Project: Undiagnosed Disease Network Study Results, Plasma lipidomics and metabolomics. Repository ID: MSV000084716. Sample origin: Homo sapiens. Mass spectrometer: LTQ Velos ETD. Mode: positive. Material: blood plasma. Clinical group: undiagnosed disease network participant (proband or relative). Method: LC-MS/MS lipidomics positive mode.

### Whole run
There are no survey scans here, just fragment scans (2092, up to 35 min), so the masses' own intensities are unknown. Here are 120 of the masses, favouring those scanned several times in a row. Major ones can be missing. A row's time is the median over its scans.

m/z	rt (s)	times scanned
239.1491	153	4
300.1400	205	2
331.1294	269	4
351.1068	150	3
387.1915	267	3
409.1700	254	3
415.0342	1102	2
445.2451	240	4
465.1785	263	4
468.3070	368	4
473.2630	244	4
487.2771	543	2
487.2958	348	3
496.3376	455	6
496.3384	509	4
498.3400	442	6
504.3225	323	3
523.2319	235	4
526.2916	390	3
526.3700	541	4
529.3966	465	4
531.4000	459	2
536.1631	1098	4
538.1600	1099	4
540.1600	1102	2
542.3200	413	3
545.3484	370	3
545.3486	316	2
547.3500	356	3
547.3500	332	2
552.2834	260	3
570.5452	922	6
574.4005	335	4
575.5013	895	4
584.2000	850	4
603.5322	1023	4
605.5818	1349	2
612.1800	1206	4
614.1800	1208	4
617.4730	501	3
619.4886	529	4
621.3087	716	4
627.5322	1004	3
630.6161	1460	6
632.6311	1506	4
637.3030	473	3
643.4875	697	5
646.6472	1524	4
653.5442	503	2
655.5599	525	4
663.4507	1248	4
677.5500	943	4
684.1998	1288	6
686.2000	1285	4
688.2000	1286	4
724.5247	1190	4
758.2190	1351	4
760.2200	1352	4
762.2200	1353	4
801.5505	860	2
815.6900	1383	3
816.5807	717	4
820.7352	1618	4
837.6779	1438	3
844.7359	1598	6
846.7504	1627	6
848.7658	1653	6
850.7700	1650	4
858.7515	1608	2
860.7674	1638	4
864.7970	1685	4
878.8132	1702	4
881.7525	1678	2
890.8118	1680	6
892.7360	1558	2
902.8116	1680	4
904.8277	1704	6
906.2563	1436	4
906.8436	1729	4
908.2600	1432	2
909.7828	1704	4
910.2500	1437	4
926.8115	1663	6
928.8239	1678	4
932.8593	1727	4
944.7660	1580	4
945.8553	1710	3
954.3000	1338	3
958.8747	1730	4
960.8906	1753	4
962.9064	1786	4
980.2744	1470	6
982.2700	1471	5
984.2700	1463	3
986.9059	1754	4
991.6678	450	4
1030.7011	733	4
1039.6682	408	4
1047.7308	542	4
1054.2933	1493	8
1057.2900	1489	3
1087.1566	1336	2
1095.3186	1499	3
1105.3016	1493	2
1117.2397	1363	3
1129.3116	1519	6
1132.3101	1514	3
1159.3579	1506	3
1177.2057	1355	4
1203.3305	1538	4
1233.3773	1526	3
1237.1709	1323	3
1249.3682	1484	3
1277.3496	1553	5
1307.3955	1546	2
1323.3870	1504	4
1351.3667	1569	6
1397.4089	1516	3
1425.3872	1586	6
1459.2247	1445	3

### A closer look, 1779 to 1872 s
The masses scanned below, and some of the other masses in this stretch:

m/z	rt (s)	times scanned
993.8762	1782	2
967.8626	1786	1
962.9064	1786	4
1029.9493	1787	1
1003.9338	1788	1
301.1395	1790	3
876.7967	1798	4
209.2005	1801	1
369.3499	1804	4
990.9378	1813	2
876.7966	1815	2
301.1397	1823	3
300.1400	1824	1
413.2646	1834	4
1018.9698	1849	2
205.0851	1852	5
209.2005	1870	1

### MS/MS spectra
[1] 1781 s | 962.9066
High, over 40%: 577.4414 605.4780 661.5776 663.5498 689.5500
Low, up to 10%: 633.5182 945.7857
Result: Tentative composition C61H120NO6+. This scan alone may not settle the call. Some main peaks are unassigned, so the spectrum may be mixed.

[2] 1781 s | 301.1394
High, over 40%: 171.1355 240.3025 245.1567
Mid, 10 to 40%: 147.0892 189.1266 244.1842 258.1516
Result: Tentative composition C16H22NaO4+. This scan alone may not settle the call.

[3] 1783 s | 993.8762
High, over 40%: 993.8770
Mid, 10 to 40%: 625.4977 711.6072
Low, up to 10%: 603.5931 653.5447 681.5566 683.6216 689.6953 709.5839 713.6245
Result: Composition C63H118NaO6+; not identified further. This scan alone may not settle the call.

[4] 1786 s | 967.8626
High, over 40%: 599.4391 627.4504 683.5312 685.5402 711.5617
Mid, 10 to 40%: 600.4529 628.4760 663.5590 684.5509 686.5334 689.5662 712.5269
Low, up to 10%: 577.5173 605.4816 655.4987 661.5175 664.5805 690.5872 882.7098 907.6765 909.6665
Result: Composition C61H116NaO6+; not identified further. This ion alone may not settle the call.

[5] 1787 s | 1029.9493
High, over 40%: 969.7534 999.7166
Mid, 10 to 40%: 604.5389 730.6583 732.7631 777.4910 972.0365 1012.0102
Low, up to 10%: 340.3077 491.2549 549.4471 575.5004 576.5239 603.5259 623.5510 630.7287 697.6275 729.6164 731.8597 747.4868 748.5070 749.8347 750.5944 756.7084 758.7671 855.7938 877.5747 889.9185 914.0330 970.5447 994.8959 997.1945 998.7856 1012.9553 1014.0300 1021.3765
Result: Tentative composition C65H125N2O6+. This ion alone may not settle the call. Some main peaks are unassigned, so the spectrum may be mixed.

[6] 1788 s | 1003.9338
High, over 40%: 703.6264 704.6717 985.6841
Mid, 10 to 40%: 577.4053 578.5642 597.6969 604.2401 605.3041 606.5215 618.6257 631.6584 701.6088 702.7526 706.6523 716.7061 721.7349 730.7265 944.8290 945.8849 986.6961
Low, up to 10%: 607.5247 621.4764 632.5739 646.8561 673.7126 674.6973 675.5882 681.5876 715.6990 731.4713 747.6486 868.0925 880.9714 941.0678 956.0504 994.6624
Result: Composition C63H123N2O6+; not identified further. This ion alone may not settle the call.

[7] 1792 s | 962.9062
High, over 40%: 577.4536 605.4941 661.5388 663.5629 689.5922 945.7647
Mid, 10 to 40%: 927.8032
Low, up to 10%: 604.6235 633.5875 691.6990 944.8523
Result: Tentative composition C61H120NO6+. Some main peaks are unassigned, so the spectrum may be mixed.

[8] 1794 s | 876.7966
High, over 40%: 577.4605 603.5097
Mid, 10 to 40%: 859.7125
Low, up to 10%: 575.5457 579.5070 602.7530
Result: Tentative composition C55H106NO6+. This scan alone may not settle the call. Some main peaks are unassigned, so the spectrum may be mixed.

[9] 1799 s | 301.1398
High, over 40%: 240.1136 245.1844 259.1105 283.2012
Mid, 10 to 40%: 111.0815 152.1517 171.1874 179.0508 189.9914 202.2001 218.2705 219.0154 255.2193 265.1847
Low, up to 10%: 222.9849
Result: Tentative composition C16H22NaO4+. This scan alone may not settle the call.

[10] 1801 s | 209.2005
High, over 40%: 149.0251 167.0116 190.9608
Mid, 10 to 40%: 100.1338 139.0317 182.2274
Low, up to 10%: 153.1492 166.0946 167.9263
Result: Tentative composition C13H25N2+. This scan alone may not settle the call. Some main peaks are unassigned, so the spectrum may be mixed.

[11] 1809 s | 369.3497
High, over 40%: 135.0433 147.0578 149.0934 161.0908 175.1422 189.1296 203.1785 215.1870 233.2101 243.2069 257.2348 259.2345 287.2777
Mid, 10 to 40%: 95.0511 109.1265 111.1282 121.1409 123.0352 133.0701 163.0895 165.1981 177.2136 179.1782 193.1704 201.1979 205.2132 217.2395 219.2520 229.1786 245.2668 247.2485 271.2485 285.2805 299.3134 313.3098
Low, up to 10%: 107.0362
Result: Composition C27H45+; not identified further. This scan alone may not settle the call. Some main peaks are unassigned, so the spectrum may be mixed.

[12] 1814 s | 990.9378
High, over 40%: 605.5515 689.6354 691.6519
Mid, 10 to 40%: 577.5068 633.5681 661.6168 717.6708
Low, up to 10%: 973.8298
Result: Composition C63H124NO6+; not identified further.

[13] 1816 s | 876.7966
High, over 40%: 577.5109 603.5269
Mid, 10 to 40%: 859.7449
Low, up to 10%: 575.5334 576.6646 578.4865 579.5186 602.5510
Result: Composition C55H106NO6+; not identified further.

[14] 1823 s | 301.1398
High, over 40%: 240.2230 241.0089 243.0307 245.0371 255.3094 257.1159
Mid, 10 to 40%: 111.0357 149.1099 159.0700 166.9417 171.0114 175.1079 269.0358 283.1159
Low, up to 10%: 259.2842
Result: Tentative composition C16H22NaO4+. This scan alone may not settle the call.

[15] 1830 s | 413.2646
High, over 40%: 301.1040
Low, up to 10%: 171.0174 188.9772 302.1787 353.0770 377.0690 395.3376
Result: Tentative composition C24H38NaO4+. This ion alone may not settle the call.

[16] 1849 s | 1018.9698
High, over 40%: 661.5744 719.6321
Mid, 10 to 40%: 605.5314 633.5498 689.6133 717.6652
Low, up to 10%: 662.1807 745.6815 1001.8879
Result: Tentative composition C65H128NO6+. Some main peaks are unassigned, so the spectrum may be mixed.

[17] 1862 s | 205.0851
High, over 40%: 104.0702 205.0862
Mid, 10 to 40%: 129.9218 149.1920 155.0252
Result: Tentative composition C12H13O3+. This scan alone may not settle the call.

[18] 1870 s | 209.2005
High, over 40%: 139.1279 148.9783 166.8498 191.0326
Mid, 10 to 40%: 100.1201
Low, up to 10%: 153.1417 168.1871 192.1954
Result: Reads as siloxane background ion. This scan alone may not settle the call.

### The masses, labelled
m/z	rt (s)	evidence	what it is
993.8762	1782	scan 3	probably C63H118NaO6+
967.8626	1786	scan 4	probably C61H116NaO6+
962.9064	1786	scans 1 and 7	tentatively C61H120NO6+ (the spectrum may be mixed)
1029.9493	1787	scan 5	tentatively C65H125N2O6+ (the spectrum may be mixed)
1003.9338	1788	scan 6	probably C63H123N2O6+
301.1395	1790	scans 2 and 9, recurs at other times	tentatively C16H22NaO4+ (perhaps background, or a peak's tail)
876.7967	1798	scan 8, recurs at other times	tentatively C55H106NO6+ (the spectrum may be mixed) (perhaps background, or a peak's tail)
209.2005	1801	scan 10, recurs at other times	tentatively C13H25N2+ (the spectrum may be mixed) (perhaps background, or a peak's tail)
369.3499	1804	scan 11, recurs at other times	probably C27H45+ (the spectrum may be mixed) (perhaps background, or a peak's tail)
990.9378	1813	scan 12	probably C63H124NO6+
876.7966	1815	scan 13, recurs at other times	probably C55H106NO6+ (perhaps background, or a peak's tail)
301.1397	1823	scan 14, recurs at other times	tentatively C16H22NaO4+ (perhaps background, or a peak's tail)
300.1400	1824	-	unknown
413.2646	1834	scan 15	tentatively C24H38NaO4+
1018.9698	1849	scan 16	tentatively C65H128NO6+ (the spectrum may be mixed)
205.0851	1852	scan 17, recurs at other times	tentatively C12H13O3+ (perhaps background, or a peak's tail)
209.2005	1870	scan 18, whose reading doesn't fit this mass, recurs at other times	unknown (perhaps background, or a peak's tail)